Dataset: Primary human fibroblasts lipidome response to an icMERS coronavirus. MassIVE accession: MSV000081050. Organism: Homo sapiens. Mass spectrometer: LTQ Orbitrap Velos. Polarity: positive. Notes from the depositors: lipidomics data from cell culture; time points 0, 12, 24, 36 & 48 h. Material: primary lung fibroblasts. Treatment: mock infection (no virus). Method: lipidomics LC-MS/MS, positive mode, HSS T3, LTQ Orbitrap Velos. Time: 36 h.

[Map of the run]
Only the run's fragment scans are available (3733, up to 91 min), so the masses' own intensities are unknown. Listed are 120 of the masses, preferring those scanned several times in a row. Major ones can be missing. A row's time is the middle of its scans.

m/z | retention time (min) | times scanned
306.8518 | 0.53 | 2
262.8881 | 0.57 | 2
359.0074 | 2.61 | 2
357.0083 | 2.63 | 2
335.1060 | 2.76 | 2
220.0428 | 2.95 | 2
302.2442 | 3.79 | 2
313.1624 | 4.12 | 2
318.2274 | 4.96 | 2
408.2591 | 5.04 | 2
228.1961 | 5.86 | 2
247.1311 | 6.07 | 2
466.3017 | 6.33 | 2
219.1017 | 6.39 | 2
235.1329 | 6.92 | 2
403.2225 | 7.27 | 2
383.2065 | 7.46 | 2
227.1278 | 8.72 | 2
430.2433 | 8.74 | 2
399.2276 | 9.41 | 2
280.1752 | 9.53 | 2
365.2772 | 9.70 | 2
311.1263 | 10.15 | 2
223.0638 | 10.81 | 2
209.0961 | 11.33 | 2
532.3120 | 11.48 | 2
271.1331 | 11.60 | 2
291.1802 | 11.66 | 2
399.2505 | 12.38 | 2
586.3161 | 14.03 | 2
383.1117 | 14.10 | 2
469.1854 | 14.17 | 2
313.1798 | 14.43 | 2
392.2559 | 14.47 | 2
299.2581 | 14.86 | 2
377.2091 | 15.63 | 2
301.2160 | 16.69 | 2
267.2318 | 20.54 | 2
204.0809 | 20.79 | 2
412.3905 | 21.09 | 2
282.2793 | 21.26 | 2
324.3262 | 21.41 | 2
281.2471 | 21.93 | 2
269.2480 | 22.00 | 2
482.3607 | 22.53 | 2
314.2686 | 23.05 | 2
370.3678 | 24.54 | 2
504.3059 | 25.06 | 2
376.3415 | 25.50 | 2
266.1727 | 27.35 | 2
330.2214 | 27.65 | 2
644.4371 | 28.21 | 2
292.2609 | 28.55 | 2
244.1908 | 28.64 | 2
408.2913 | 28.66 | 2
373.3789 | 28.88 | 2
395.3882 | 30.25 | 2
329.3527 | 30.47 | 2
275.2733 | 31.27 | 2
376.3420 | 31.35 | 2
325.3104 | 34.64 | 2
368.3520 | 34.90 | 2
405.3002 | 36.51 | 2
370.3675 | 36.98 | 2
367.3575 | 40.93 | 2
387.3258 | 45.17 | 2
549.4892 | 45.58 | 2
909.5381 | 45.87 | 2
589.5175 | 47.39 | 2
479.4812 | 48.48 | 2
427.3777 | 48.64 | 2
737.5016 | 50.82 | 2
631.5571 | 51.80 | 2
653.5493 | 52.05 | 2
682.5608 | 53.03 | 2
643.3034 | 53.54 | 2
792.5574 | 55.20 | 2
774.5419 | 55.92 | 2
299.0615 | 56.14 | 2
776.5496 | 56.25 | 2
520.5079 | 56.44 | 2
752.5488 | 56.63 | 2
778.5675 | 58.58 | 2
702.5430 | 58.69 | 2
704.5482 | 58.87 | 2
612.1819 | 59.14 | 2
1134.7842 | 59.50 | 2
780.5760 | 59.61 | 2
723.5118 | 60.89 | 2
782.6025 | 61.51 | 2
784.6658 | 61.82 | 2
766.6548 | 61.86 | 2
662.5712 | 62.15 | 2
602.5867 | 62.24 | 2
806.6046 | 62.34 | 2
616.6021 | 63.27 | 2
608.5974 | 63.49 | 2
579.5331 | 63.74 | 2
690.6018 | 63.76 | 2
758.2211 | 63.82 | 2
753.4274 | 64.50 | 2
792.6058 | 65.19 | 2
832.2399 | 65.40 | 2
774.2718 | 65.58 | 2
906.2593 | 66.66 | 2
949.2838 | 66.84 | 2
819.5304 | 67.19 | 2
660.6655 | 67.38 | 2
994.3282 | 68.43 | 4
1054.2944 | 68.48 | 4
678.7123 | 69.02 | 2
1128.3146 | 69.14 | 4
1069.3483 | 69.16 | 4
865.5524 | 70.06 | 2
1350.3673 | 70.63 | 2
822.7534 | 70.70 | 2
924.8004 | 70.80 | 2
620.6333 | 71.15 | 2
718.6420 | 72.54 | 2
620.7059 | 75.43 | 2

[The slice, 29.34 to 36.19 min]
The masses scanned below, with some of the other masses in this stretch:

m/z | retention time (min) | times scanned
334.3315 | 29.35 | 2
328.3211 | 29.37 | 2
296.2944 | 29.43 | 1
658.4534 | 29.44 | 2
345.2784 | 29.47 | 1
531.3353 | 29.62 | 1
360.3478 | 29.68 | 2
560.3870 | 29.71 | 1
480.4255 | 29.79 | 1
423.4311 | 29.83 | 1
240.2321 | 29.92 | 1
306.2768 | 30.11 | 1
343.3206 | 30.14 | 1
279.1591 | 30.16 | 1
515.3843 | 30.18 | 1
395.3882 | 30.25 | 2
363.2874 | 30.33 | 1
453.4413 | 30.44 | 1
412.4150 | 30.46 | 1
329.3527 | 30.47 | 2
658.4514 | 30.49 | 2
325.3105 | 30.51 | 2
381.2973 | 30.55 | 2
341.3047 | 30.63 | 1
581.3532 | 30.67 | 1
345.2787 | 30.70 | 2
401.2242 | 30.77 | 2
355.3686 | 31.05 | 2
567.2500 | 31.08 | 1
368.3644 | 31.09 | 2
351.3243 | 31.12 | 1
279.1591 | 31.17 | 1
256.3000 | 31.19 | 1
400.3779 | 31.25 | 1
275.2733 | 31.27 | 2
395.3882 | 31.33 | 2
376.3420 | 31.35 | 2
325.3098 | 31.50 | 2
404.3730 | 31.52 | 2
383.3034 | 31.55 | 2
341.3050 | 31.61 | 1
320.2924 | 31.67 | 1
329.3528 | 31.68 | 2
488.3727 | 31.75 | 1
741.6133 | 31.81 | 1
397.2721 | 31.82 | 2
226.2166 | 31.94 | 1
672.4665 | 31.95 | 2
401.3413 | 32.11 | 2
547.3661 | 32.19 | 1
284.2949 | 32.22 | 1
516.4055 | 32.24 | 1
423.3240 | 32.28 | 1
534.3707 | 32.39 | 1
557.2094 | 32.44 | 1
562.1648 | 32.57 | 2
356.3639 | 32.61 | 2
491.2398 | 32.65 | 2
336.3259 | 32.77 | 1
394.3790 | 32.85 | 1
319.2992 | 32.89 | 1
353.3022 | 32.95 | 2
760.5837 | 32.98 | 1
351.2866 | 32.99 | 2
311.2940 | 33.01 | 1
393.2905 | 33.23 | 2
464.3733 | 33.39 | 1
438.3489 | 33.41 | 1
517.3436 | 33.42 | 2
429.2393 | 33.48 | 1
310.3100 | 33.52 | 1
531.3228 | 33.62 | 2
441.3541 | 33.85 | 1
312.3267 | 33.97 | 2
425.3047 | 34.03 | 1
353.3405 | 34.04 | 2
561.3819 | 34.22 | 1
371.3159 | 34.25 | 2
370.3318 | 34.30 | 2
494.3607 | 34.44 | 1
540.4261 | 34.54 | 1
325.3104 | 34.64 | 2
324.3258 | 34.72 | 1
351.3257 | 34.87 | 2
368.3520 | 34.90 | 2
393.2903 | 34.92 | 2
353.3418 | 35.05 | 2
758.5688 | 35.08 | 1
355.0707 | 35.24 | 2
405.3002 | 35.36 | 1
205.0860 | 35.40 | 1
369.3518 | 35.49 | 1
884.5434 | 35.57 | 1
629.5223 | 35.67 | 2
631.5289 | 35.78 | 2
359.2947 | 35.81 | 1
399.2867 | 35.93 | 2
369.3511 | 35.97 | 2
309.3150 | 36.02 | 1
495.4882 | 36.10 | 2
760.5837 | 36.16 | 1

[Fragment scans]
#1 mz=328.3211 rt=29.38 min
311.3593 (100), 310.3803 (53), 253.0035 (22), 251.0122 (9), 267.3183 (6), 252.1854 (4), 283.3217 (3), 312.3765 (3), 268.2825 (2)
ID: Best ion formula, uncertain: C20H42NO2+. Some main peaks are unassigned, so the spectrum may be mixed.

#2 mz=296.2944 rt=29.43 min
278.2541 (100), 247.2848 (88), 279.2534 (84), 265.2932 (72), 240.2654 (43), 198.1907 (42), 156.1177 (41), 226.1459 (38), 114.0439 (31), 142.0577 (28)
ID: The ion is C19H38NO+. This scan alone may not settle the call. Some main peaks are unassigned, so the spectrum may be mixed.

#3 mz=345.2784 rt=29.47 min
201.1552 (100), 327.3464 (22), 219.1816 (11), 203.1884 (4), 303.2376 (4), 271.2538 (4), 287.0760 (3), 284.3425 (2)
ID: Best ion formula, uncertain: C23H37O2+. This scan alone may not settle the call. Some main peaks are unassigned, so the spectrum may be mixed.

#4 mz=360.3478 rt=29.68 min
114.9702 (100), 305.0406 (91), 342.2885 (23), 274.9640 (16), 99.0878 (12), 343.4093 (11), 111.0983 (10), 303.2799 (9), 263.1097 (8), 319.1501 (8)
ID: Best ion formula, uncertain: C21H46NO3+. This scan alone may not settle the call. Some main peaks are unassigned, so the spectrum may be mixed.

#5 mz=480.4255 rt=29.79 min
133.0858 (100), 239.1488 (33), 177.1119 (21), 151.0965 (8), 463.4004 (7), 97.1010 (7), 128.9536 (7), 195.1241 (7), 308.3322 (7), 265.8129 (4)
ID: Tentatively 2-[2-[2-[2-(2-hexadecoxyethoxy)ethoxy]ethoxy]ethoxy]ethanol, CCCCCCCCCCCCCCCCOCCOCCOCCOCCOCCO or a related isomer (C26H54O6, [M+NH4]+). Likely class: Organooxygen compounds.
Fragment ions:
- m/z 463.4004 C26H55O6+ (NH3 lost)
- m/z 239.1488 C10H23O6+
- m/z 151.0965 C6H15O4+
- m/z 97.1010 C7H13+
Structure candidates for C26H54O6 [M+NH4]+, most likely first:
- 2-[2-[2-[2-(2-hexadecoxyethoxy)ethoxy]ethoxy]ethoxy]ethanol, CCCCCCCCCCCCCCCCOCCOCCOCCOCCOCCO, p=0.32
- other, p=0.68

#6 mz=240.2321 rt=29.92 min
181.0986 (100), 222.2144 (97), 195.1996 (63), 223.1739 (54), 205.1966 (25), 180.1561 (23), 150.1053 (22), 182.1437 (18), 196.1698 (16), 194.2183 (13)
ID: Best ion formula, uncertain: C15H30NO+. Possibly formed in the source. Some main peaks are unassigned, so the spectrum may be mixed.

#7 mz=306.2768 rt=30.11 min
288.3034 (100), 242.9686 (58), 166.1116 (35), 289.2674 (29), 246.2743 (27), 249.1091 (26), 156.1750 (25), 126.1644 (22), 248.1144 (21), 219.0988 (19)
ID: Best ion formula, uncertain: C18H37NNaO+. Another ion of the same compound would help confirm this.

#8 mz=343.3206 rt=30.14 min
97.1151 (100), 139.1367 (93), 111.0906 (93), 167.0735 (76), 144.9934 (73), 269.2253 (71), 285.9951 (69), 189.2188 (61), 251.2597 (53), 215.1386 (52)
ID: Best ion formula, uncertain: C21H43O3+. This scan alone may not settle the call. Some main peaks are unassigned, so the spectrum may be mixed.

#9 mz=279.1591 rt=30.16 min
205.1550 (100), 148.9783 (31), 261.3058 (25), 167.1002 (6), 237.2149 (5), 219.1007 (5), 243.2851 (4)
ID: The ion is C16H23O4+. This scan alone may not settle the call. Some main peaks are unassigned, so the spectrum may be mixed.

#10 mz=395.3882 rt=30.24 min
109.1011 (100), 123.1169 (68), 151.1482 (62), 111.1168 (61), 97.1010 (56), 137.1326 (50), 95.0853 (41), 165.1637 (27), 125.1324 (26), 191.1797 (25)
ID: Ion C26H51O2+, likely [M+H]+ of C26H50O2; structure open.
Fragment ions:
- m/z 191.1797 C14H23+
- m/z 165.1637 C12H21+
- m/z 151.1482 C11H19+
- m/z 137.1326 C10H17+
- m/z 125.1324 C9H17+
- m/z 123.1169 C9H15+
- m/z 111.1168 C8H15+
- m/z 109.1011 C8H13+
- m/z 97.1010 C7H13+
- m/z 95.0853 C7H11+

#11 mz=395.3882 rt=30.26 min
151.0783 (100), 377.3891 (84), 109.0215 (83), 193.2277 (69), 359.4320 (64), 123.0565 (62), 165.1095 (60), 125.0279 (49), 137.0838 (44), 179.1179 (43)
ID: The ion is C26H51O2+. This scan alone may not settle the call. Some main peaks are unassigned, so the spectrum may be mixed.

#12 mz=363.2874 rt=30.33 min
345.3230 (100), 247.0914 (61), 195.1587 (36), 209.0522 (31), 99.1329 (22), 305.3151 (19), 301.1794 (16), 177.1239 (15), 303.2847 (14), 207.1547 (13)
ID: Best ion formula, uncertain: C21H40NaO3+. Another ion of the same compound would help confirm this.

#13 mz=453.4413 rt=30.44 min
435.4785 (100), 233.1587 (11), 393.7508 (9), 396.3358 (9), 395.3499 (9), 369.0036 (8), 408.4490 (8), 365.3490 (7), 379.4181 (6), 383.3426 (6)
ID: Best ion formula, uncertain: C28H57N2O2+. This scan alone may not settle the call. Some main peaks are unassigned, so the spectrum may be mixed.

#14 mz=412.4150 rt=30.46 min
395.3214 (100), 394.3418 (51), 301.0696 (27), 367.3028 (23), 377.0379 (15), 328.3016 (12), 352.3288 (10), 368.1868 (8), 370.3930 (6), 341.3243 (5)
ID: Best ion formula, uncertain: C26H54NO2+. This scan alone may not settle the call. Some main peaks are unassigned, so the spectrum may be mixed.

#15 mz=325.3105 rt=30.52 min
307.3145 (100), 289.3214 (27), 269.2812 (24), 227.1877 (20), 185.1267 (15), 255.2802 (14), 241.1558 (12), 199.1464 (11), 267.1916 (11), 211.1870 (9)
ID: Best ion formula, uncertain: C21H41O2+. This scan alone may not settle the call. Some main peaks are unassigned, so the spectrum may be mixed.

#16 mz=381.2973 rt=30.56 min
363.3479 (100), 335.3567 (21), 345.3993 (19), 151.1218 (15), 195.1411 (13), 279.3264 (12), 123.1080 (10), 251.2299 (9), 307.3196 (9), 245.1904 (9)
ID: Best ion formula, uncertain: C21H42NaO4+. This scan alone may not settle the call. Some main peaks are unassigned, so the spectrum may be mixed.

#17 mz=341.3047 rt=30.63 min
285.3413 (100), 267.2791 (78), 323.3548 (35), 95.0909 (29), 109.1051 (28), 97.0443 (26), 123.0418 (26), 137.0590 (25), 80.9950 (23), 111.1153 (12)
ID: Best ion formula, uncertain: C21H41O3+. This scan alone may not settle the call. Some main peaks are unassigned, so the spectrum may be mixed.

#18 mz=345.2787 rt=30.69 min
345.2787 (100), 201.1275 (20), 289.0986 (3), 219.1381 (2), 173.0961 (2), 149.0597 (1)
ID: The ion is C23H37O2+.
Fragment ions:
- m/z 345.2787 precursor
- m/z 219.1381 C14H19O2+ (C9H18 lost)
- m/z 201.1275 C14H17O+ (C9H20O lost)
- m/z 173.0961 C12H13O+ (C11H24O lost)
- m/z 149.0597 C9H9O2+ (C14H28 lost)

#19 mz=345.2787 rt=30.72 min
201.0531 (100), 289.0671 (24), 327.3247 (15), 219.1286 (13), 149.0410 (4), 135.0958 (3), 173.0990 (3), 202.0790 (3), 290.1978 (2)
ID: The ion is C23H37O2+. This scan alone may not settle the call. Some main peaks are unassigned, so the spectrum may be mixed.

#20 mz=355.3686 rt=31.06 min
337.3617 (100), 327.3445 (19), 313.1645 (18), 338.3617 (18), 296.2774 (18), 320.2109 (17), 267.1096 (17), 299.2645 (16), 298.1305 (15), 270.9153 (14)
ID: Reads as siloxane background ion. This scan alone may not settle the call.

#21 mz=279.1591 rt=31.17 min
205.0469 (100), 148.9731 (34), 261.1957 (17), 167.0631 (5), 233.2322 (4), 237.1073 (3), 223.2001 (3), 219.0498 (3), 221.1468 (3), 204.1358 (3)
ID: The ion is C16H23O4+. This scan alone may not settle the call. Some main peaks are unassigned, so the spectrum may be mixed.

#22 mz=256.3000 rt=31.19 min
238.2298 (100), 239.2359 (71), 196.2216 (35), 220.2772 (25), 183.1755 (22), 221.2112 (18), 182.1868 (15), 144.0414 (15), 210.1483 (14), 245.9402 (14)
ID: Best ion formula, uncertain: C17H38N+. Some main peaks are unassigned, so the spectrum may be mixed.

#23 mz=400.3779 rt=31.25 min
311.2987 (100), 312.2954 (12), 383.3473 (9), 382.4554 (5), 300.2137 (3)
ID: Best ion formula, uncertain: C24H50NO3+. Some main peaks are unassigned, so the spectrum may be mixed.

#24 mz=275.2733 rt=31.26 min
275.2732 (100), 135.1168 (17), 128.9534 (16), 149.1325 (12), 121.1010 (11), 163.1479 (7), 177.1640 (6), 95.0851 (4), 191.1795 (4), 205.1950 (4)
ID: The ion is C20H35+. Likely class: Unsaturated hydrocarbons.
Fragment ions:
- m/z 275.2732 precursor
- m/z 205.1950 C15H25+ (C5H10 lost)
- m/z 191.1795 C14H23+ (C6H12 lost)
- m/z 177.1640 C13H21+ (C7H14 lost)
- m/z 163.1479 C12H19+ (C8H16 lost)
- m/z 149.1325 C11H17+ (C9H18 lost)
- m/z 135.1168 C10H15+ (C10H20 lost)
- m/z 121.1010 C9H13+ (C11H22 lost)
- m/z 95.0851 C7H11+ (C13H24 lost)

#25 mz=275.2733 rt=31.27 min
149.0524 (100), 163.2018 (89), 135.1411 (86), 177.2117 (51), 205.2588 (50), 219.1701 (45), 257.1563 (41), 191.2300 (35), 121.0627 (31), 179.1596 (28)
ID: The ion is C20H35+. This scan alone may not settle the call. Some main peaks are unassigned, so the spectrum may be mixed.

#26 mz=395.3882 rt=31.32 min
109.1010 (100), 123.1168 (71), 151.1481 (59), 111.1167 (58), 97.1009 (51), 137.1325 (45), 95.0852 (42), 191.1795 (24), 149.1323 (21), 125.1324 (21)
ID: Ion C26H51O2+, likely [M+H]+ of C26H50O2; structure open.
Fragment ions:
- m/z 191.1795 C14H23+
- m/z 151.1481 C11H19+
- m/z 149.1323 C11H17+
- m/z 137.1325 C10H17+
- m/z 125.1324 C9H17+
- m/z 123.1168 C9H15+
- m/z 111.1167 C8H15+
- m/z 109.1010 C8H13+
- m/z 97.1009 C7H13+
- m/z 95.0852 C7H11+

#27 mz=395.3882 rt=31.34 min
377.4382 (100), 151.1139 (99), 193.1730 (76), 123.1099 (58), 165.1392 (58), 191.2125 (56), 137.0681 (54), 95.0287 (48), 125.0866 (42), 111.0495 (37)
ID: The ion is C26H51O2+. This scan alone may not settle the call. Some main peaks are unassigned, so the spectrum may be mixed.

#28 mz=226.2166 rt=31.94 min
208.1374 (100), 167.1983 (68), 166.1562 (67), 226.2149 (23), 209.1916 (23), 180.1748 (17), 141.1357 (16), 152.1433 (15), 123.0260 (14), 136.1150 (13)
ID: Mass differences fit C2H6O to 180.1748. Low-mass fragments fit 152.1433 C10H18N+.

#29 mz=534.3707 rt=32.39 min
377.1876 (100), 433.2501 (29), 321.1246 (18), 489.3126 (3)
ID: Ion C31H53NO4P+; neutral C31H52NO4P, RDBE 7; structure open.
Fragment ions:
- m/z 433.2501 C25H38O4P+ (C6H15N lost)
- m/z 377.1876 C21H30O4P+ (C10H23N lost)
- m/z 321.1246 C17H22O4P+

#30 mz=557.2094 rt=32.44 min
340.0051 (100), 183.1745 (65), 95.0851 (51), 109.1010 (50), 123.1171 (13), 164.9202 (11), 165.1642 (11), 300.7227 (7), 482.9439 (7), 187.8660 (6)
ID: Low-mass fragments fit 165.1642 C12H21+, 123.1171 C9H15+, 109.1010 C8H13+, 95.0851 C7H11+.

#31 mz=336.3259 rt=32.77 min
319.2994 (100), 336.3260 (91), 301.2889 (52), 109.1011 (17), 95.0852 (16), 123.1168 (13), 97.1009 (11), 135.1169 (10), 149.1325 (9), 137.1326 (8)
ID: The ion is C22H42NO+.
Fragment ions:
- m/z 336.3260 precursor
- m/z 319.2994 C22H39O+ (NH3 lost)
- m/z 301.2889 C22H37+ (H2O + NH3 lost)
- m/z 149.1325 C11H17+ (C11H25NO lost)
- m/z 137.1326 C10H17+ (C12H25NO lost)
- m/z 135.1169 C10H15+
- m/z 123.1168 C9H15+
- m/z 109.1011 C8H13+
- m/z 97.1009 C7H13+
- m/z 95.0852 C7H11+

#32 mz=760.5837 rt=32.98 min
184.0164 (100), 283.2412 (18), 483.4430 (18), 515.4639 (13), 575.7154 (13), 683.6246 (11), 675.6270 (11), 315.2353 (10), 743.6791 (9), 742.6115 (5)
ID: Probably PC 34:1, C42H82NO8P, as [M+H]+.
Fragment ions:
- m/z 283.2412 C21H31+
- m/z 184.0164 C7H7NO3P+

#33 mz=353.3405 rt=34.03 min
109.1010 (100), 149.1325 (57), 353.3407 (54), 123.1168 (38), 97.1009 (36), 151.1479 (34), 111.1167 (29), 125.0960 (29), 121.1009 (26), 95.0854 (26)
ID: Ion C23H45O2+, likely [M+H]+ of C23H44O2; structure open.
Fragment ions:
- m/z 353.3407 precursor
- m/z 151.1479 C11H19+
- m/z 149.1325 C11H17+
- m/z 125.0960 C8H13O+
- m/z 123.1168 C9H15+
- m/z 121.1009 C9H13+
- m/z 111.1167 C8H15+
- m/z 109.1010 C8H13+
- m/z 97.1009 C7H13+
- m/z 95.0854 C7H11+

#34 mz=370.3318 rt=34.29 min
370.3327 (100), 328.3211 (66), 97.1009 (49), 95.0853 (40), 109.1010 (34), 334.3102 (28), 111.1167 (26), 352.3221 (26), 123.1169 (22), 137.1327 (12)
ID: Ion C22H44NO3+, likely [M+H]+ of C22H43NO3; structure open.
Fragment ions:
- m/z 370.3327 precursor
- m/z 352.3221 C22H42NO2+ (H2O lost)
- m/z 334.3102 C22H40NO+ (2 H2O lost)
- m/z 328.3211 C20H42NO2+ (C2H2O lost)
- m/z 137.1327 C10H17+
- m/z 123.1169 C9H15+
- m/z 111.1167 C8H15+
- m/z 109.1010 C8H13+
- m/z 97.1009 C7H13+
- m/z 95.0853 C7H11+

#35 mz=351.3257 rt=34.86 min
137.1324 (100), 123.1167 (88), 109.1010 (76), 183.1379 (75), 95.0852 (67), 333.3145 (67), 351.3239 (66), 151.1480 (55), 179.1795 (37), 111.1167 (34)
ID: The ion is C23H43O2+.
Fragment ions:
- m/z 351.3239 precursor
- m/z 333.3145 C23H41O+ (H2O lost)
- m/z 183.1379 C11H19O2+ (C12H24 lost)
- m/z 179.1795 C13H23+ (C10H20O2 lost)
- m/z 151.1480 C11H19+
- m/z 137.1324 C10H17+
- m/z 123.1167 C9H15+
- m/z 111.1167 C8H15+
- m/z 109.1010 C8H13+
- m/z 95.0852 C7H11+

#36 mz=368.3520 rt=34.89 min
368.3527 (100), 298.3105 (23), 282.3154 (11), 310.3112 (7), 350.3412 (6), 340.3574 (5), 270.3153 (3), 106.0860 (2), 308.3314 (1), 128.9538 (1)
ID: The ion is C23H46NO2+.
Fragment ions:
- m/z 368.3527 precursor
- m/z 350.3412 C23H44NO+ (H2O lost)
- m/z 340.3574 C22H46NO+ (CO lost)
- m/z 310.3112 C20H40NO+ (C3H6O lost)
- m/z 308.3314 C21H42N+ (C2H4O2 lost)
- m/z 298.3105 C19H40NO+ (C4H6O lost)
- m/z 282.3154 C19H40N+ (C4H6O2 lost)
- m/z 270.3153 C18H40N+ (C5H6O2 lost)
- m/z 106.0860 C4H12NO2+

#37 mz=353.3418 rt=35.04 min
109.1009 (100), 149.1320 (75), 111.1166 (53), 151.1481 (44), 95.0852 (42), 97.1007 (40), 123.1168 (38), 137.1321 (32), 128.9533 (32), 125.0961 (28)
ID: Ion C23H45O2+, likely [M+H]+ of C23H44O2; structure open.
Fragment ions:
- m/z 151.1481 C11H19+
- m/z 149.1320 C11H17+
- m/z 137.1321 C10H17+
- m/z 125.0961 C8H13O+
- m/z 123.1168 C9H15+
- m/z 111.1166 C8H15+
- m/z 109.1009 C8H13+
- m/z 97.1007 C7H13+
- m/z 95.0852 C7H11+

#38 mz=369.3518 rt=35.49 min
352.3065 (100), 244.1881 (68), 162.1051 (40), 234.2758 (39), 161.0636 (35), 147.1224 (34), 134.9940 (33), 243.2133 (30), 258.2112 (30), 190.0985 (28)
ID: Best ion formula, uncertain: C27H45+. This scan alone may not settle the call. Some main peaks are unassigned, so the spectrum may be mixed.

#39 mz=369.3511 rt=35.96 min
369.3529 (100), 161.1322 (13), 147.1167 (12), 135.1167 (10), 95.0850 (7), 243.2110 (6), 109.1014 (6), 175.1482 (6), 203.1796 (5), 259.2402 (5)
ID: The ion is C27H45+.
Fragment ions:
- m/z 369.3529 precursor
- m/z 243.2110 C18H27+ (C9H18 lost)
- m/z 203.1796 C15H23+ (C12H22 lost)
- m/z 175.1482 C13H19+ (C14H26 lost)
- m/z 161.1322 C12H17+
- m/z 147.1167 C11H15+
- m/z 135.1167 C10H15+
- m/z 109.1014 C8H13+
- m/z 95.0850 C7H11+

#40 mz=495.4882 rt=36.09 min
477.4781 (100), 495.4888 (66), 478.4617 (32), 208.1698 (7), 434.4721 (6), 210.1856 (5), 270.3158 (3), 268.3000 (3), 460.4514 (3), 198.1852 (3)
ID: Ion C31H63N2O2+, likely [M+H]+ of C31H62N2O2; structure open.
Fragment ions:
- m/z 495.4888 precursor
- m/z 478.4617 C31H60NO2+ (NH3 lost)
- m/z 477.4781 C31H61N2O+ (H2O lost)
- m/z 434.4721 C30H60N+ (CH3NO2 lost)
- m/z 210.1856 C13H24NO+
- m/z 208.1698 C13H22NO+

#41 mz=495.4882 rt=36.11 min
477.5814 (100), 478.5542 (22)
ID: The ion is C31H63N2O2+. This scan alone may not settle the call. Some main peaks are unassigned, so the spectrum may be mixed.

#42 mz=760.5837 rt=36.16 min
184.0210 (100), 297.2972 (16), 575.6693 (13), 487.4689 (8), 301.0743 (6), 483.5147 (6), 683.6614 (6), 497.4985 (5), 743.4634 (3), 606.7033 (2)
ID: Best ion formula, uncertain: C42H83NO8P+.

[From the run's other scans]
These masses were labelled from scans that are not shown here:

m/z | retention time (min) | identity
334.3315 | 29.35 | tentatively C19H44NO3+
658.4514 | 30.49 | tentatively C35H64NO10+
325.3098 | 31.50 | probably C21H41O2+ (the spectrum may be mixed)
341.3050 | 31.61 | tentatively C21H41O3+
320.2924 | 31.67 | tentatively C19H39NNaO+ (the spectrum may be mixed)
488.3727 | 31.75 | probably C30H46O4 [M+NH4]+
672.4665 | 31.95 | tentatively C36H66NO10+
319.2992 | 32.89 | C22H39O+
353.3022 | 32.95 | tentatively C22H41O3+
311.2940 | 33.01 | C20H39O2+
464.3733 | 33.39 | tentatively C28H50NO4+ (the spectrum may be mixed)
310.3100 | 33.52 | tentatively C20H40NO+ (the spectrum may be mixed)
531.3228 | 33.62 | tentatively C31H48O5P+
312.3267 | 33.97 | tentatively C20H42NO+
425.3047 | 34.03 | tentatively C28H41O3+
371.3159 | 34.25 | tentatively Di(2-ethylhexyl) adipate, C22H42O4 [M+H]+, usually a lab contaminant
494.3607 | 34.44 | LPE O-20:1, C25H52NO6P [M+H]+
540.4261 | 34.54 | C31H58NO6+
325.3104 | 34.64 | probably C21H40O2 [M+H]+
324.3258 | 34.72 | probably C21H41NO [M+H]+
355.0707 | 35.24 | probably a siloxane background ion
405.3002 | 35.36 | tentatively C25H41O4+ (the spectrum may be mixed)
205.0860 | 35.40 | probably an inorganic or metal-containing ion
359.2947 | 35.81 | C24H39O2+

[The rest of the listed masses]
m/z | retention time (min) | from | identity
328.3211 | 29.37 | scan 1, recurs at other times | tentatively C20H42NO2+ (the spectrum may be mixed) (perhaps background, or a peak's tail)
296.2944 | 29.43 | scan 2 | probably C19H38NO+ (the spectrum may be mixed)
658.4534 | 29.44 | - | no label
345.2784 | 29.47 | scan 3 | tentatively C23H37O2+ (the spectrum may be mixed)
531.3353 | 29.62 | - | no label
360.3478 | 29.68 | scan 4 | tentatively C21H46NO3+ (the spectrum may be mixed)
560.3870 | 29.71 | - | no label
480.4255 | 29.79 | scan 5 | tentatively 2-[2-[2-[2-(2-hexadecoxyethoxy)ethoxy]ethoxy]ethoxy]ethanol or an isomer, C26H54O6 [M+NH4]+, usually a lab contaminant
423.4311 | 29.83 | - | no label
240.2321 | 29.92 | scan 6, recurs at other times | tentatively C15H30NO+ (the spectrum may be mixed) (perhaps background, or a peak's tail)
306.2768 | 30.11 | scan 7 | tentatively C18H37NNaO+
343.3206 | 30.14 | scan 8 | tentatively C21H43O3+ (the spectrum may be mixed)
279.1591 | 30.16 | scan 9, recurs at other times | probably C16H23O4+ (the spectrum may be mixed) (perhaps background, or a peak's tail)
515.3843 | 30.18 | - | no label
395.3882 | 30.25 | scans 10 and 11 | probably C26H50O2 [M+H]+
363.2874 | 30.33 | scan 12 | tentatively C21H40NaO3+
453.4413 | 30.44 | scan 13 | tentatively C28H57N2O2+ (the spectrum may be mixed)
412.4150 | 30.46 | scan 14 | tentatively C26H54NO2+ (the spectrum may be mixed)
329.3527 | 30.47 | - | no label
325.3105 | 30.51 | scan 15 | tentatively C21H41O2+ (the spectrum may be mixed)
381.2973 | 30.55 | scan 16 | tentatively C21H42NaO4+ (the spectrum may be mixed)
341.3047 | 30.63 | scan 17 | tentatively C21H41O3+ (the spectrum may be mixed)
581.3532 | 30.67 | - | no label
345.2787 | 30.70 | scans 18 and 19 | C23H37O2+
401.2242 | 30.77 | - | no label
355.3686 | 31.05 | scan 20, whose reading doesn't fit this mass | no label
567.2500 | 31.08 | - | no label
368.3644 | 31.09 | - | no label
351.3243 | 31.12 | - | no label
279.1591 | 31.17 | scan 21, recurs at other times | probably C16H23O4+ (the spectrum may be mixed) (perhaps background, or a peak's tail)
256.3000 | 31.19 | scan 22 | tentatively C17H38N+ (the spectrum may be mixed)
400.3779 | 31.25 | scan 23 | tentatively C24H50NO3+ (the spectrum may be mixed)
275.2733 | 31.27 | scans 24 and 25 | C20H35+
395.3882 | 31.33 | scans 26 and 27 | probably C26H50O2 [M+H]+
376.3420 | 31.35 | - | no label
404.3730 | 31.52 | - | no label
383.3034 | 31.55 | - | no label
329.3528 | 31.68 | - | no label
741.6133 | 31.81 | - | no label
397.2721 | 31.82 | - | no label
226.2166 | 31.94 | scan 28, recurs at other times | no label (perhaps background, or a peak's tail)
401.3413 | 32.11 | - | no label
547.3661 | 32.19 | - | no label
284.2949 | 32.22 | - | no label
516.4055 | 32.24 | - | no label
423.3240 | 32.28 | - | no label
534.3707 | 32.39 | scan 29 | C31H53NO4P+
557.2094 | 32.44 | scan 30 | no label
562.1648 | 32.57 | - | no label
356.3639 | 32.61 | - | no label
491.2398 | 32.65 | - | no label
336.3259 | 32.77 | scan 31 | C22H42NO+
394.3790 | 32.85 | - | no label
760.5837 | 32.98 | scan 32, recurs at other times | likely PC 34:1, C42H82NO8P [M+H]+ (perhaps background, or a peak's tail)
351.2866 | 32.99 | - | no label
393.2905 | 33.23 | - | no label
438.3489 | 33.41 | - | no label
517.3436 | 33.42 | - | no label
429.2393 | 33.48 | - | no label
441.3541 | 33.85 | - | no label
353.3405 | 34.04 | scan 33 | probably C23H44O2 [M+H]+
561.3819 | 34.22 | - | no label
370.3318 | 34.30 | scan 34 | probably C22H43NO3 [M+H]+
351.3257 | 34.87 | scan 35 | C23H43O2+
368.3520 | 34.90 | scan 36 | C23H46NO2+
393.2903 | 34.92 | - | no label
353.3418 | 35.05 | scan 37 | probably C23H44O2 [M+H]+
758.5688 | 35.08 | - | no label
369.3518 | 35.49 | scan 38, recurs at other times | tentatively C27H45+ (the spectrum may be mixed) (perhaps background, or a peak's tail)
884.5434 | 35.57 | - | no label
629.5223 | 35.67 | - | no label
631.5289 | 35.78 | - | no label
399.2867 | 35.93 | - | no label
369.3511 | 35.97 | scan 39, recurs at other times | C27H45+ (perhaps background, or a peak's tail)
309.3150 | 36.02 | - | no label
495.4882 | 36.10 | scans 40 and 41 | probably C31H62N2O2 [M+H]+
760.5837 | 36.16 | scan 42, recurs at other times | tentatively C42H83NO8P+ (perhaps background, or a peak's tail)